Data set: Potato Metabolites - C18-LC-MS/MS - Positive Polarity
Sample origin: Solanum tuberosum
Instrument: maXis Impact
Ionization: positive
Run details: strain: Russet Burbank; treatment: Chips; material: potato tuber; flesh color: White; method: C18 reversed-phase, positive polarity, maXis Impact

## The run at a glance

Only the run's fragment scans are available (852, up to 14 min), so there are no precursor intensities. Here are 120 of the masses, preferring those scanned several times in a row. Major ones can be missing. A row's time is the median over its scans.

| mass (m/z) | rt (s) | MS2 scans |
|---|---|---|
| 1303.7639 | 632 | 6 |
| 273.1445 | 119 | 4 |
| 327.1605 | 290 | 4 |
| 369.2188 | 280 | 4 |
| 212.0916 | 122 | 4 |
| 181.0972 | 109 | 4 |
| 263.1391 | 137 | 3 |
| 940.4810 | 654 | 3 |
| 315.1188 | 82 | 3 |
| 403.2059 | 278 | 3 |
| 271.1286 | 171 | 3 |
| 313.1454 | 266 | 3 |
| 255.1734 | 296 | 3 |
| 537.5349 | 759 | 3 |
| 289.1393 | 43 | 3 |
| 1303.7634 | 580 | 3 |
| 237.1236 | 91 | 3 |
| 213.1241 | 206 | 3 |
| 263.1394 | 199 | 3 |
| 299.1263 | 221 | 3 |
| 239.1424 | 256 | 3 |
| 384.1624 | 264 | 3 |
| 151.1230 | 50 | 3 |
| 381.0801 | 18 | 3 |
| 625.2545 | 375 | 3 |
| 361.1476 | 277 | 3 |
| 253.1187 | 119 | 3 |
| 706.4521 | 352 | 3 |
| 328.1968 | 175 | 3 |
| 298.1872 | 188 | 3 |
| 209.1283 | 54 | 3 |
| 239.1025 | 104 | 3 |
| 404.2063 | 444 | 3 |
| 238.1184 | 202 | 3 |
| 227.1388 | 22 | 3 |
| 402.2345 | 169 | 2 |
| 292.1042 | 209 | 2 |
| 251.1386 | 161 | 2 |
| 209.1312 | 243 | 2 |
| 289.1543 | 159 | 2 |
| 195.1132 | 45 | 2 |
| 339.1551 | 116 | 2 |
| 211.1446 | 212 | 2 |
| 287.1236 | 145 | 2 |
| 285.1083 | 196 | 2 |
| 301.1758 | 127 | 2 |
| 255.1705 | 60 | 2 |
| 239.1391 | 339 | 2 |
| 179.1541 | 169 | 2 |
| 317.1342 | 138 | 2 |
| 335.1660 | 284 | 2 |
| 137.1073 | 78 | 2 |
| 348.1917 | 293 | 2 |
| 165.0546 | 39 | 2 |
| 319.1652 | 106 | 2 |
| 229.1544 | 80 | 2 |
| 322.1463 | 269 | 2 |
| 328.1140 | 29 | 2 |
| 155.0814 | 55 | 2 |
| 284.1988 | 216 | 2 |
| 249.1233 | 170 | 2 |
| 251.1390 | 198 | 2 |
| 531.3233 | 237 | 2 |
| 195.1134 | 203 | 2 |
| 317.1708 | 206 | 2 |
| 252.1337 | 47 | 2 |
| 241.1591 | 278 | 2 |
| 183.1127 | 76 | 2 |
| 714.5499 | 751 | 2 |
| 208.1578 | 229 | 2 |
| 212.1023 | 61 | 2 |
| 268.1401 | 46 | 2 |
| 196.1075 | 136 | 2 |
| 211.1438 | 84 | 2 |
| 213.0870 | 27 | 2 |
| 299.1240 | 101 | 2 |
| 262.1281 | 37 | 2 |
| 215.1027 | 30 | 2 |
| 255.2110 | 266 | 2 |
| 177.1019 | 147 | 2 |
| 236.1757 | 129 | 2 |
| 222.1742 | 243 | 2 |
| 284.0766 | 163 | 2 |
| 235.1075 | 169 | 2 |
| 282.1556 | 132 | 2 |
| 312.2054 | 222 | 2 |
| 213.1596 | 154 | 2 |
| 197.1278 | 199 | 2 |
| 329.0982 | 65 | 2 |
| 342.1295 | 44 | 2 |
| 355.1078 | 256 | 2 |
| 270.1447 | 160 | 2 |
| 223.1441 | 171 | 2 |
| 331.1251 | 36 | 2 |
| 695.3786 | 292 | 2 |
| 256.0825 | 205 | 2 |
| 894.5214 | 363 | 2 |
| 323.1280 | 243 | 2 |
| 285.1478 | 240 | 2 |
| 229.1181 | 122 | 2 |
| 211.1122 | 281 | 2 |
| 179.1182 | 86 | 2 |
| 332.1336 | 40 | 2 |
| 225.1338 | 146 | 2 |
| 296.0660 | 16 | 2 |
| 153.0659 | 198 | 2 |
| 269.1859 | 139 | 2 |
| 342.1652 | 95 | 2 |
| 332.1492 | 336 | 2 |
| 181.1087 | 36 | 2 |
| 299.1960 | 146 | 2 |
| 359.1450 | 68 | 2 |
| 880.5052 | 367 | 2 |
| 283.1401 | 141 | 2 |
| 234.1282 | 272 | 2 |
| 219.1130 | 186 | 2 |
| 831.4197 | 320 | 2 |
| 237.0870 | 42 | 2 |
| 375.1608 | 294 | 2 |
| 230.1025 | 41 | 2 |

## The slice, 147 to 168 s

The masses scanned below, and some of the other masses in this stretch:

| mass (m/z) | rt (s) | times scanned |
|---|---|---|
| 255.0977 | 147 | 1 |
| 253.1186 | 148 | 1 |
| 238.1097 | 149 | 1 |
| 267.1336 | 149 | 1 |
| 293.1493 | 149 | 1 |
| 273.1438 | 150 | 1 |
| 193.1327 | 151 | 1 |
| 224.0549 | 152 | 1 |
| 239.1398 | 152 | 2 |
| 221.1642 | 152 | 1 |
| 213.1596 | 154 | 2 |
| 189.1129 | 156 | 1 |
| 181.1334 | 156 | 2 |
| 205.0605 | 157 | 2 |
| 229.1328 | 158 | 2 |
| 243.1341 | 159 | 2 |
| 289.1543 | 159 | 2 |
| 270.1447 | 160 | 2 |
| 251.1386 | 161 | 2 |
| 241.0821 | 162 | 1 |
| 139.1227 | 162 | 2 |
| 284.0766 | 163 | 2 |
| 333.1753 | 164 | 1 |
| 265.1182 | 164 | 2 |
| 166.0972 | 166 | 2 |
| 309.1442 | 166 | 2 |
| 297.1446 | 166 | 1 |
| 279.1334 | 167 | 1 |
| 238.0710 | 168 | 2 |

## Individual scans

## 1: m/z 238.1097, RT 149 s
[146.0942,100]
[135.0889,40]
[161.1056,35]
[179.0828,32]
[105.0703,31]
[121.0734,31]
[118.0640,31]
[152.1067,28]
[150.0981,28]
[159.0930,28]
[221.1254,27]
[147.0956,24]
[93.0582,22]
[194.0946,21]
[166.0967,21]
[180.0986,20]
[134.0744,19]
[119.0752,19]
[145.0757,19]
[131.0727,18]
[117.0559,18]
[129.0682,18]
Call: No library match. Formula: undetermined. Small ions: 145.0757 C9H9N2+, 105.0703 C8H9+.

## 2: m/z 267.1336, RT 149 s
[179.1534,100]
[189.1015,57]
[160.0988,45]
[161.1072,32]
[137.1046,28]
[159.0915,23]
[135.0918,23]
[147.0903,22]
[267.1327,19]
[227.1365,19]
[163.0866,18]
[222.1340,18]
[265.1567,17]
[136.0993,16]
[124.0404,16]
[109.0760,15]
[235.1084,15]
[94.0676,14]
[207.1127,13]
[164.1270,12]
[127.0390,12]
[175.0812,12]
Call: Ion formula probably C13H19N2O4+.
Peak formulas, by exact mass: 109.0760: C6H9N2+ loss of C7H10O4 | 124.0404: C6H6NO2+ loss of C7H13NO2 | 127.0390: C6H7O3+ loss of C7H12N2O | 136.0993: C8H12N2+• | 159.0915: C10H11N2+ loss of C3H8O4 | 160.0988: C10H12N2+• | 161.1072: C10H13N2+ loss of C3H6O4 | 163.0866: C9H11N2O+ loss of C4H8O3 | 179.1534: C11H19N2+ loss of C2O4 | 189.1015: C11H13N2O+ loss of C2H6O3 | 207.1127: C11H15N2O2+ loss of C2H4O2 | 235.1084: C12H15N2O3+ loss of CH4O | 267.1327: precursor

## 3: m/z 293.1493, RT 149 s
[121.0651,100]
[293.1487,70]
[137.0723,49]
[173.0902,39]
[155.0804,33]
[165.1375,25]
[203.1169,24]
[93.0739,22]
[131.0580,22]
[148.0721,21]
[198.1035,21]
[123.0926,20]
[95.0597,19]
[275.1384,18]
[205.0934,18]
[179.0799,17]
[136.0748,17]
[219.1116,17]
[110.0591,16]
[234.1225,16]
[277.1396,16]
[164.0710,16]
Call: Ion formula probably C15H21N2O4+.
Peak formulas, by exact mass: 95.0597: C5H7N2+ loss of C10H14O4 | 110.0591: C6H8NO+ loss of C9H13NO3 | 121.0651: C8H9O+ loss of C7H12N2O3 | 123.0926: C7H11N2+ loss of C8H10O4 | 136.0748: C8H10NO+ loss of C7H11NO3 | 155.0804: C7H11N2O2+ loss of C8H10O2 | 164.0710: C9H10NO2+ loss of C6H11NO2 | 165.1375: C10H17N2+ loss of C5H4O4 | 198.1035: C14H14O+• | 203.1169: C12H15N2O+ loss of C3H6O3 | 219.1116: C12H15N2O2+ loss of C3H6O2 | 275.1384: C15H19N2O3+ loss of H2O | 293.1487: precursor

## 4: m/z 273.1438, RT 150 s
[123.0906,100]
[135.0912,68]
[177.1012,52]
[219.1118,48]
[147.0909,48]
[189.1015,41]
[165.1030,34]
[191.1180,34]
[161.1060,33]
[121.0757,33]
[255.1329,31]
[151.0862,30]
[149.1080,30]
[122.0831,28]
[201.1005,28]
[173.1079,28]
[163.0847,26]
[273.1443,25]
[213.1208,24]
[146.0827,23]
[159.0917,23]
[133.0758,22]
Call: C12H21N2O5+; most likely C12H20N2O5 as [M+H]+. No structure assigned. Likely class: Diazines.
Possible structures for C12H20N2O5 [M+H]+ (probability): 4-[5-(3,4-dihydroxybutyl)pyrazin-2-yl]butane-1,2,3-triol, OCC(O)CCc1cnc(CC(O)C(O)CO)cn1 0.18 | not listed 0.82
Peak formulas, by exact mass: 121.0757: C7H9N2+ loss of C5H12O5 | 122.0831: C7H10N2+• | 123.0906: C7H11N2+ loss of C5H10O5 | 133.0758: C8H9N2+ | 146.0827: C9H10N2+• | 149.1080: C9H13N2+ loss of C3H8O5 | 151.0862: C8H11N2O+ loss of C4H10O4 | 159.0917: C10H11N2+ | 161.1060: C10H13N2+ | 165.1030: C9H13N2O+ loss of C3H8O4 | 173.1079: C11H13N2+ | 177.1012: C10H13N2O+ | 189.1015: C11H13N2O+ | 191.1180: C11H15N2O+ | 201.1005: C12H13N2O+ | 219.1118: C12H15N2O2+ loss of 3 H2O | 255.1329: C12H19N2O4+ loss of H2O | 273.1443: precursor

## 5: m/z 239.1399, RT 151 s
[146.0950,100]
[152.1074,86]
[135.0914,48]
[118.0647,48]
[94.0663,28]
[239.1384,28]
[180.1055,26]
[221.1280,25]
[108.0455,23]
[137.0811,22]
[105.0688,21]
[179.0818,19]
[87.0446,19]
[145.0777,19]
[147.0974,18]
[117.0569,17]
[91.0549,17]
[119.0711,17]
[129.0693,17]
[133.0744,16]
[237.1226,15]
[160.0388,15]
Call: Ion formula probably C12H19N2O3+.
Peak formulas, by exact mass: 87.0446: C4H7O2+ loss of C8H12N2O | 91.0549: C7H7+ loss of C5H12N2O3 | 94.0663: C6H8N+ loss of C6H11NO3 | 105.0688: C8H9+ loss of C4H10N2O3 | 108.0455: C6H6NO+ loss of C6H13NO2 | 117.0569: C8H7N+• | 118.0647: C8H8N+ loss of C4H11NO3 | 119.0711: C5H11O3+ loss of C7H8N2 | 129.0693: C10H9+ | 152.1074: C9H14NO+ loss of C3H5NO2 | 179.0818: C9H11N2O2+ loss of C3H8O | 221.1280: C12H17N2O2+ loss of H2O | 239.1384: precursor

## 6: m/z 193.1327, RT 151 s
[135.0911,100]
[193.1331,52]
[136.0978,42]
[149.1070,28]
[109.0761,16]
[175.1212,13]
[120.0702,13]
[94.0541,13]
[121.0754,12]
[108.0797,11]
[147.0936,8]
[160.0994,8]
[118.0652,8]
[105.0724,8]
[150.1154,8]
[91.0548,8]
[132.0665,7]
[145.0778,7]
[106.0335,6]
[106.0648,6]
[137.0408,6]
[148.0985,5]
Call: The ion is C11H17N2O+.
Possible structures for C11H16N2O [M+H]+ (probability): 4-(3,5,6-trimethylpyrazin-2-yl)butan-2-one, CC(=O)CCc1nc(C)c(C)nc1C 0.16 | not listed 0.84
Peak formulas, by exact mass: 91.0548: C7H7+ loss of C4H10N2O | 106.0648: C7H8N+ loss of C4H9NO | 108.0797: C7H10N+ loss of C4H7NO | 109.0761: C6H9N2+ loss of C5H8O | 118.0652: C8H8N+ loss of C3H9NO | 121.0754: C7H9N2+ loss of C4H8O | 149.1070: C9H13N2+ loss of C2H4O | 193.1331: precursor

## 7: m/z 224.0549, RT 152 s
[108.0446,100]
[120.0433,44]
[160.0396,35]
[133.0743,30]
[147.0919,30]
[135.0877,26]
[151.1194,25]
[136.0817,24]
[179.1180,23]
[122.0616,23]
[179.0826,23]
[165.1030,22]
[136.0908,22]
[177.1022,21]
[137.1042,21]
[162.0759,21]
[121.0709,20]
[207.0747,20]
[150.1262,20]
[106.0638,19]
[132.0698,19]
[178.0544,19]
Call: Ion formula probably C10H10NO5+. Much of the strong signal is not assigned to this ion.

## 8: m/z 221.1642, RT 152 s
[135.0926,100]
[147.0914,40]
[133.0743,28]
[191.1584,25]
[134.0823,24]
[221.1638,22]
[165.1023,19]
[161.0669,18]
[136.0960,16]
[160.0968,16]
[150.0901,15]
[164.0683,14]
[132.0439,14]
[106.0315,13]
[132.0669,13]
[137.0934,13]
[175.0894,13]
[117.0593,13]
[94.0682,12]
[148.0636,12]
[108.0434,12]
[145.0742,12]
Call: Ion formula probably C13H21N2O+. Much of the strong signal is not assigned to this ion.

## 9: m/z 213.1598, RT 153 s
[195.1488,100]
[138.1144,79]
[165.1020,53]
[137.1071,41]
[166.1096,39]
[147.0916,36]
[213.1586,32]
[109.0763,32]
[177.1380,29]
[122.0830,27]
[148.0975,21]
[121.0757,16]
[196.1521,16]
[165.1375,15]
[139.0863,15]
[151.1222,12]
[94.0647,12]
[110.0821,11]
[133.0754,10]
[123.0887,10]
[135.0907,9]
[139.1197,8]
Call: The ion is C11H21N2O2+. Likely class: Azoles.
Peak formulas, by exact mass: 94.0647: C6H8N+ loss of C5H13NO2 | 109.0763: C6H9N2+ loss of C5H12O2 | 122.0830: C7H10N2+• | 133.0754: C8H9N2+ | 137.1071: C8H13N2+ loss of C3H8O2 | 139.0863: C7H11N2O+ loss of C4H10O | 151.1222: C9H15N2+ loss of C2H6O2 | 165.1020: C9H13N2O+ | 165.1375: C10H17N2+ loss of CH4O2 | 166.1096: C9H14N2O+• | 177.1380: C11H17N2+ loss of 2 H2O | 195.1488: C11H19N2O+ loss of H2O | 213.1586: precursor

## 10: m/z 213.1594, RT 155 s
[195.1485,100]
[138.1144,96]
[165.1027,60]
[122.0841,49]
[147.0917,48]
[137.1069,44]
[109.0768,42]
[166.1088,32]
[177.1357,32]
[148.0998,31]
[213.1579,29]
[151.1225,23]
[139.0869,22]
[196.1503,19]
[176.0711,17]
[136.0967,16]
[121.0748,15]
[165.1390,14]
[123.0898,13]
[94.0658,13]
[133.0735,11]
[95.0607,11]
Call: The ion is C11H21N2O2+. Likely class: Azoles.
Peak formulas, by exact mass: 94.0658: C6H8N+ loss of C5H13NO2 | 95.0607: C5H7N2+ loss of C6H14O2 | 109.0768: C6H9N2+ loss of C5H12O2 | 122.0841: C7H10N2+• | 137.1069: C8H13N2+ loss of C3H8O2 | 139.0869: C7H11N2O+ loss of C4H10O | 148.0998: C9H12N2+• | 151.1225: C9H15N2+ loss of C2H6O2 | 165.1027: C9H13N2O+ | 165.1390: C10H17N2+ loss of CH4O2 | 166.1088: C9H14N2O+• | 195.1485: C11H19N2O+ loss of H2O | 213.1579: precursor

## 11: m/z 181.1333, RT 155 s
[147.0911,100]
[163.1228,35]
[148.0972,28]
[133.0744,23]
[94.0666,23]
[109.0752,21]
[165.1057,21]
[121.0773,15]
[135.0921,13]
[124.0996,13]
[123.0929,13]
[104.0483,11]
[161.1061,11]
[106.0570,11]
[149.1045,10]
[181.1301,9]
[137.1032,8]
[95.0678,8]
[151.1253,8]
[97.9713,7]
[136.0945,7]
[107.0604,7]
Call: C10H17N2O+; most likely C10H16N2O as [M+H]+. No structure assigned. This scan alone may not settle the call.
Peak formulas, by exact mass: 104.0483: C7H6N+ | 107.0604: C6H7N2+ loss of C4H10O | 109.0752: C6H9N2+ loss of C4H8O | 163.1228: C10H15N2+ loss of H2O

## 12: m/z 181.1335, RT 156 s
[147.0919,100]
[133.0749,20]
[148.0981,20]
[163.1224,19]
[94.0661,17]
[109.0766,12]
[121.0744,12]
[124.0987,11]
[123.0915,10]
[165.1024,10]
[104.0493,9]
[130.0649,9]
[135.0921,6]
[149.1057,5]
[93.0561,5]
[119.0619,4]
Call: C10H17N2O+; most likely C10H16N2O as [M+H]+. No structure assigned.
Peak formulas, by exact mass: 94.0661: C6H8N+ loss of C4H9NO | 104.0493: C7H6N+ | 109.0766: C6H9N2+ loss of C4H8O | 123.0915: C7H11N2+ loss of C3H6O | 133.0749: C8H9N2+ | 163.1224: C10H15N2+ loss of H2O | 165.1024: C9H13N2O+ loss of CH4

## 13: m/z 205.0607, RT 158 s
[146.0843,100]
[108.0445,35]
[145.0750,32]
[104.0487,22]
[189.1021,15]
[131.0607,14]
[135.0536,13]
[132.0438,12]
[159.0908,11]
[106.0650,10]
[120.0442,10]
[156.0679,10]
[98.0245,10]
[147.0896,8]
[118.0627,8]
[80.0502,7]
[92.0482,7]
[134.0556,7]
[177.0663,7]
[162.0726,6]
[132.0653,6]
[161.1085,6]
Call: Ion formula probably C10H9N2O3+. The call may need more than this one scan.

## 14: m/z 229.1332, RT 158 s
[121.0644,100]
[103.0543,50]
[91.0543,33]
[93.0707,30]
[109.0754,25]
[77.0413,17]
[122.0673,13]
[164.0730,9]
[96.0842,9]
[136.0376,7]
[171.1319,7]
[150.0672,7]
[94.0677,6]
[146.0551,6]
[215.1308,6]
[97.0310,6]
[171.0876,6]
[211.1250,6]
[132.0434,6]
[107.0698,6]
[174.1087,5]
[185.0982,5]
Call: C14H17N2O+; most likely C14H16N2O as [M+H]+. No structure assigned.
Peak formulas, by exact mass: 91.0543: C7H7+ loss of C7H10N2O | 93.0707: C7H9+ loss of C7H8N2O | 103.0543: C8H7+ loss of C6H10N2O | 109.0754: C6H9N2+ loss of C8H8O | 121.0644: C8H9O+ loss of C6H8N2 | 132.0434: C8H6NO+ loss of C6H11N

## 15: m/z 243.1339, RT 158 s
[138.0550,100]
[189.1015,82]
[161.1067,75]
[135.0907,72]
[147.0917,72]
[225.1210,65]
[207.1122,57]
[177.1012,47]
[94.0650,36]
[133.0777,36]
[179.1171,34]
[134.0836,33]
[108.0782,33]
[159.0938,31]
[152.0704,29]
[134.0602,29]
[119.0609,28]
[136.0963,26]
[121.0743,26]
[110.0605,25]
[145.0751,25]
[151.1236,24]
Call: Ion formula probably C11H19N2O4+.
Peak formulas, by exact mass: 94.0650: C6H8N+ loss of C5H11NO4 | 110.0605: C6H8NO+ loss of C5H11NO3 | 119.0609: C7H7N2+ | 134.0602: C8H8NO+ | 134.0836: C8H10N2+• | 138.0550: C7H8NO2+ loss of C4H11NO2 | 145.0751: C9H9N2+ | 151.1236: C9H15N2+ loss of C2H4O4 | 152.0704: C8H10NO2+ loss of C3H9NO2 | 161.1067: C10H13N2+ | 177.1012: C10H13N2O+ | 179.1171: C10H15N2O+ loss of CH2O2 + H2O | 189.1015: C11H13N2O+ loss of 3 H2O | 207.1122: C11H15N2O2+ loss of 2 H2O

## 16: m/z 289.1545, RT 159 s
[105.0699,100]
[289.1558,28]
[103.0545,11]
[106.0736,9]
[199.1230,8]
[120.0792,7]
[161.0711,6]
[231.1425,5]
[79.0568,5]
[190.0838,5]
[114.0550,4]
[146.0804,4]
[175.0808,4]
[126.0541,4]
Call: C16H21N2O3+; most likely C16H20N2O3 as [M+H]+. No structure assigned.
Peak formulas, by exact mass: 103.0545: C8H7+ loss of C8H14N2O3 | 105.0699: C8H9+ loss of C8H12N2O3 | 114.0550: C5H8NO2+ loss of C11H13NO | 126.0541: C6H8NO2+ loss of C10H13NO | 146.0804: C6H12NO3+ loss of C10H9N | 161.0711: C9H9N2O+ loss of C7H12O2 | 199.1230: C13H15N2+ loss of C3H6O3 | 289.1558: precursor

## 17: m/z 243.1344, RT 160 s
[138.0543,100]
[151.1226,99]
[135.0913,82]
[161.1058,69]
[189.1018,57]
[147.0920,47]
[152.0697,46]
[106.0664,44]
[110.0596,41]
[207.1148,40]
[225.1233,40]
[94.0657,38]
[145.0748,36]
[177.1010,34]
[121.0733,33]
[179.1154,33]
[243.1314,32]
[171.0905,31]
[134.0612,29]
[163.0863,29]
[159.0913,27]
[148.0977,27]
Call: Ion formula probably C11H19N2O4+.
Peak formulas, by exact mass: 94.0657: C6H8N+ loss of C5H11NO4 | 110.0596: C6H8NO+ loss of C5H11NO3 | 138.0543: C7H8NO2+ loss of C4H11NO2 | 145.0748: C9H9N2+ | 148.0977: C6H14NO3+ loss of C5H5NO | 151.1226: C9H15N2+ loss of C2H4O4 | 152.0697: C8H10NO2+ loss of C3H9NO2 | 159.0913: C10H11N2+ | 163.0863: C9H11N2O+ | 171.0905: C11H11N2+ | 177.1010: C10H13N2O+ | 189.1018: C11H13N2O+ loss of 3 H2O | 225.1233: C11H17N2O3+ loss of H2O | 243.1314: precursor

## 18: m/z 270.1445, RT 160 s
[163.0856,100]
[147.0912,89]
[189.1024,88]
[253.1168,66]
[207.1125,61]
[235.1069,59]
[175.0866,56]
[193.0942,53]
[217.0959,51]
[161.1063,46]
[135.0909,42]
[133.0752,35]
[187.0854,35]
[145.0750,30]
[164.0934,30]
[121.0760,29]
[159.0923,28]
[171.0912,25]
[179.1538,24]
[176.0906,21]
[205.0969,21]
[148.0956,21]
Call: The ion is C12H20N3O4+.
Peak formulas, by exact mass: 121.0760: C7H9N2+ loss of C5H11NO4 | 133.0752: C8H9N2+ loss of C4H11NO4 | 145.0750: C9H9N2+ | 159.0923: C10H11N2+ | 161.1063: C10H13N2+ loss of C2H7NO4 | 163.0856: C9H11N2O+ loss of C3H9NO3 | 164.0934: C9H12N2O+• | 171.0912: C11H11N2+ | 175.0866: C10H11N2O+ | 179.1538: C11H19N2+ loss of CHNO4 | 187.0854: C11H11N2O+ | 189.1024: C11H13N2O+ | 205.0969: C11H13N2O2+ | 207.1125: C11H15N2O2+ loss of CH5NO2 | 217.0959: C12H13N2O2+ loss of 2 H2O + NH3 | 235.1069: C12H15N2O3+ loss of H2O + NH3 | 253.1168: C12H17N2O4+ loss of NH3

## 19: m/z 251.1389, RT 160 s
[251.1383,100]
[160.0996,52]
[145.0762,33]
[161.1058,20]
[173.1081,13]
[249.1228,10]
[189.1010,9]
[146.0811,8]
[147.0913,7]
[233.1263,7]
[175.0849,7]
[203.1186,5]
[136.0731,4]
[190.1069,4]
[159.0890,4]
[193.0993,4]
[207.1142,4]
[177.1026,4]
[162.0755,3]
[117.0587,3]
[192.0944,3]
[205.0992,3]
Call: C13H19N2O3+; most likely C13H18N2O3 as [M+H]+. No structure assigned.
Peak formulas, by exact mass: 145.0762: C9H9N2+ loss of C4H10O3 | 160.0996: C10H12N2+• | 173.1081: C11H13N2+ loss of C2H6O3 | 177.1026: C10H13N2O+ loss of C3H6O2 | 189.1010: C11H13N2O+ loss of C2H6O2 | 203.1186: C12H15N2O+ loss of CH4O2 | 207.1142: C11H15N2O2+ loss of C2H4O | 251.1383: precursor

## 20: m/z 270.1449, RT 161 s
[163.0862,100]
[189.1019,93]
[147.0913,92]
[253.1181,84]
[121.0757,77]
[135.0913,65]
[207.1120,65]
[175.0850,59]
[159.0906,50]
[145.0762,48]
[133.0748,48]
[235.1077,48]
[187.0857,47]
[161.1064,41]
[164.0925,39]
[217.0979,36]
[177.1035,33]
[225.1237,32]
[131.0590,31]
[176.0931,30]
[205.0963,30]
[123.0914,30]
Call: The ion is C12H20N3O4+.
Peak formulas, by exact mass: 121.0757: C7H9N2+ loss of C5H11NO4 | 123.0914: C7H11N2+ loss of C5H9NO4 | 131.0590: C8H7N2+ | 133.0748: C8H9N2+ loss of C4H11NO4 | 145.0762: C9H9N2+ | 159.0906: C10H11N2+ | 161.1064: C10H13N2+ loss of C2H7NO4 | 163.0862: C9H11N2O+ loss of C3H9NO3 | 176.0931: C10H12N2O+• | 177.1035: C10H13N2O+ loss of C2H7NO3 | 187.0857: C11H11N2O+ | 189.1019: C11H13N2O+ | 205.0963: C11H13N2O2+ | 207.1120: C11H15N2O2+ loss of CH5NO2 | 217.0979: C12H13N2O2+ loss of 2 H2O + NH3 | 225.1237: C11H17N2O3+ loss of CH3NO | 235.1077: C12H15N2O3+ loss of H2O + NH3 | 253.1181: C12H17N2O4+ loss of NH3

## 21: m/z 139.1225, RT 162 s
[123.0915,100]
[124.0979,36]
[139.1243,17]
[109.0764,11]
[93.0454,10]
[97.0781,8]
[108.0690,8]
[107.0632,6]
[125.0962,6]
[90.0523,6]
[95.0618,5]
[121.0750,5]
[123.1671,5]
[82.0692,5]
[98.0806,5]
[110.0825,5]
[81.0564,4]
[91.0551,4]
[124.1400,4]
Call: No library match. Formula: undetermined. Small ions: 123.0915 C7H11N2+, 109.0764 C6H9N2+.

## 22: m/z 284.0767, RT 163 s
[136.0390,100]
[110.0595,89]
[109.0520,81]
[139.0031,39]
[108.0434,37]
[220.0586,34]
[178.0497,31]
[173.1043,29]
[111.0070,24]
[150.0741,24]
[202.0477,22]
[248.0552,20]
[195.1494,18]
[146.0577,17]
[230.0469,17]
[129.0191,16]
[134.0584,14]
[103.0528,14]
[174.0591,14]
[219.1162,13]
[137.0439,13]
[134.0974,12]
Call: C12H14NO7+; most likely C12H13NO7 as [M+H]+. No structure assigned.
Peak formulas, by exact mass: 108.0434: C6H6NO+ loss of C6H8O6 | 109.0520: C6H7NO+• | 110.0595: C6H8NO+ loss of C6H6O6 | 111.0070: C5H3O3+ loss of C7H11NO4 | 129.0191: C5H5O4+ loss of C7H9NO3 | 134.0974: C9H12N+ loss of C3H2O7 | 136.0390: C7H6NO2+ loss of C5H8O5 | 178.0497: C9H8NO3+ loss of C3H6O4 | 202.0477: C8H10O6+• | 220.0586: C11H10NO4+ loss of CH2O2 + H2O | 248.0552: C12H10NO5+ loss of 2 H2O

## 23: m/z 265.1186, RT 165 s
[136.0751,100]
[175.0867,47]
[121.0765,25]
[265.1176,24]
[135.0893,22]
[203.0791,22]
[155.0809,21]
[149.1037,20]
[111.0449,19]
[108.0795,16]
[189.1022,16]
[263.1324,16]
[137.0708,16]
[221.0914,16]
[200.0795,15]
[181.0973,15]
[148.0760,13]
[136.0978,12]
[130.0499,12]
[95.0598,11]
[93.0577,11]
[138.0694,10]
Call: C13H17N2O4+; most likely C13H16N2O4 as [M+H]+. No structure assigned.
Peak formulas, by exact mass: 93.0577: C6H7N+• | 95.0598: C5H7N2+ loss of C8H10O4 | 108.0795: C7H10N+ loss of C6H7NO4 | 111.0449: C6H7O2+ loss of C7H10N2O2 | 121.0765: C7H9N2+ loss of C6H8O4 | 130.0499: C5H8NO3+ loss of C8H9NO | 136.0751: C8H10NO+ loss of C5H7NO3 | 137.0708: C7H9N2O+ loss of C6H8O3 | 148.0760: C9H10NO+ loss of C4H7NO3 | 155.0809: C7H11N2O2+ loss of C6H6O2 | 175.0867: C10H11N2O+ loss of C3H6O3 | 181.0973: C9H13N2O2+ loss of C4H4O2 | 189.1022: C11H13N2O+ loss of C2H4O3 | 200.0795: C8H12N2O4+• | 221.0914: C11H13N2O3+ loss of C2H4O | 265.1176: precursor

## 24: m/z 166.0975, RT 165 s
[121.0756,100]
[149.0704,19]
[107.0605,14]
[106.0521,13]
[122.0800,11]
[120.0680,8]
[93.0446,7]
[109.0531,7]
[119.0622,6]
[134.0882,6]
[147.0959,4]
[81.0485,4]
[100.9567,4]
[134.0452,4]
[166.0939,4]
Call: C8H12N3O+; most likely C8H11N3O as [M+H]+. No structure assigned.
Peak formulas, by exact mass: 93.0446: C5H5N2+ loss of C3H7NO | 106.0521: C6H6N2+• | 107.0605: C6H7N2+ loss of C2H5NO | 121.0756: C7H9N2+ loss of CH3NO | 149.0704: C8H9N2O+ loss of NH3

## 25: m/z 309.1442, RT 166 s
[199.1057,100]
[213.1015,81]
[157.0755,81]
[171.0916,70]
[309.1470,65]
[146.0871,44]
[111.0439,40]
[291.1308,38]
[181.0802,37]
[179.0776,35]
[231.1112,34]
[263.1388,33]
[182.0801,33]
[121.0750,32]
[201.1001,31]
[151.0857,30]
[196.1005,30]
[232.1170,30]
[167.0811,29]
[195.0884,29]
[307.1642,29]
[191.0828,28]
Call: C15H21N2O5+; most likely C15H20N2O5 as [M+H]+. No structure assigned.
Peak formulas, by exact mass: 111.0439: C6H7O2+ loss of C9H14N2O3 | 121.0750: C7H9N2+ loss of C8H12O5 | 151.0857: C8H11N2O+ loss of C7H10O4 | 157.0755: C10H9N2+ loss of C5H12O5 | 167.0811: C8H11N2O2+ loss of C7H10O3 | 171.0916: C11H11N2+ loss of C4H10O5 | 182.0801: C9H12NO3+ loss of C6H9NO2 | 191.0828: C10H11N2O2+ loss of C5H10O3 | 195.0884: C10H13NO3+• | 196.1005: C13H12N2+• | 213.1015: C13H13N2O+ | 231.1112: C13H15N2O2+ loss of C2H6O3 | 232.1170: C10H18NO5+ loss of C5H3N | 263.1388: C14H19N2O3+ loss of CH2O2 | 309.1470: precursor

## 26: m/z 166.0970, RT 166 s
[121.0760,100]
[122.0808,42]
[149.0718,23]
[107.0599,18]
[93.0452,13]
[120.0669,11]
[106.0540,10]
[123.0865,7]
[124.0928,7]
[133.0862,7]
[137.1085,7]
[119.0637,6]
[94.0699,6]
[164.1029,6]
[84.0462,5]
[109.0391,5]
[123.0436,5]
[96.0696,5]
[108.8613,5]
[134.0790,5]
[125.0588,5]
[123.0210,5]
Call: C8H12N3O+; most likely C8H11N3O as [M+H]+. No structure assigned.
Peak formulas, by exact mass: 93.0452: C5H5N2+ loss of C3H7NO | 107.0599: C6H7N2+ loss of C2H5NO | 109.0391: C5H5N2O+ loss of C3H7N | 120.0669: C7H8N2+• | 121.0760: C7H9N2+ loss of CH3NO | 149.0718: C8H9N2O+ loss of NH3

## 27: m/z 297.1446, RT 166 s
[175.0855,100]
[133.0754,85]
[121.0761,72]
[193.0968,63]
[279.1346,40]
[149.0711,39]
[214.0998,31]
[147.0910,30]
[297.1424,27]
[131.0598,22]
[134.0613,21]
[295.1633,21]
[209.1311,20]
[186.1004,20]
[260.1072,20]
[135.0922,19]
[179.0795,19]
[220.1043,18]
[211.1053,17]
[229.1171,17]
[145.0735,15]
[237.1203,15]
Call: C14H21N2O5+; most likely C14H20N2O5 as [M+H]+. No structure assigned.
Possible structures for C14H20N2O5 [M+H]+ (probability): COCCOCC(=O)N(CCC(=O)O)c1ccccc1N 0.20 | COCCN(CCC(=O)OC)c1ccc(C)cc1[N+](=O)[O-] 0.03 | not listed 0.77
Peak formulas, by exact mass: 121.0761: C7H9N2+ loss of C7H12O5 | 131.0598: C8H7N2+ loss of C6H14O5 | 133.0754: C8H9N2+ loss of C6H12O5 | 149.0711: C8H9N2O+ loss of C6H12O4 | 175.0855: C10H11N2O+ loss of C4H10O4 | 193.0968: C10H13N2O2+ loss of C4H8O3 | 229.1171: C10H17N2O4+ loss of C4H4O | 279.1346: C14H19N2O4+ loss of H2O | 297.1424: precursor

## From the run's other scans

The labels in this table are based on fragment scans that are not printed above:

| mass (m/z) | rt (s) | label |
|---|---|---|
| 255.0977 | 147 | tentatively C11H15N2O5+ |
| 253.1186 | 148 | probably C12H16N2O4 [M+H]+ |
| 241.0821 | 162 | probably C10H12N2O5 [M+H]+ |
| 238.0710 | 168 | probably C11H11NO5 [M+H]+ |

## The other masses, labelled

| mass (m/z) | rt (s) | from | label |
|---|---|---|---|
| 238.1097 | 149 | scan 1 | not assigned |
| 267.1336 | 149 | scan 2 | tentatively C13H19N2O4+ |
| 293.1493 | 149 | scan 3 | tentatively C15H21N2O4+ |
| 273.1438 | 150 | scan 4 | probably C12H20N2O5 [M+H]+ |
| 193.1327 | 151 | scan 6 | C11H17N2O+ |
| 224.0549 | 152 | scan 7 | tentatively C10H10NO5+ (the spectrum may be mixed) |
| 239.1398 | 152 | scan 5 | tentatively C12H19N2O3+ |
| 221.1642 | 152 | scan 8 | tentatively C13H21N2O+ (the spectrum may be mixed) |
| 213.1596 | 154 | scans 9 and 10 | C11H21N2O2+ |
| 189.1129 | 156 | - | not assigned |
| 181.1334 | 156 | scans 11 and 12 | probably C10H16N2O [M+H]+ |
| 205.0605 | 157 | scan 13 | tentatively C10H9N2O3+ |
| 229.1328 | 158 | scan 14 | probably C14H16N2O [M+H]+ |
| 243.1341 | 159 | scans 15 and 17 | tentatively C11H19N2O4+ |
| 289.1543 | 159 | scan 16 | probably C16H20N2O3 [M+H]+ |
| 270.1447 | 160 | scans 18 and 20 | C12H20N3O4+ |
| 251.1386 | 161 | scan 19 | probably C13H18N2O3 [M+H]+ |
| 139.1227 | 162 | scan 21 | not assigned |
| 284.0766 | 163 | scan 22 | probably C12H13NO7 [M+H]+ |
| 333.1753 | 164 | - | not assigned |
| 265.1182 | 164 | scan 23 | probably C13H16N2O4 [M+H]+ |
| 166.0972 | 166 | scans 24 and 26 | probably C8H11N3O [M+H]+ |
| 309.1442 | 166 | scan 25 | probably C15H20N2O5 [M+H]+ |
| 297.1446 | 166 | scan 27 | probably C14H20N2O5 [M+H]+ |
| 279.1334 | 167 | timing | probably [M+H-H2O]+ of the molecule that gives 297.1446 (C14H20N2O5) |

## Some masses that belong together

- At 166 s, 2 masses probably come from one molecule, C14H20N2O5: 297.1446 [M+H]+ and 279.1334 [M+H-H2O]+.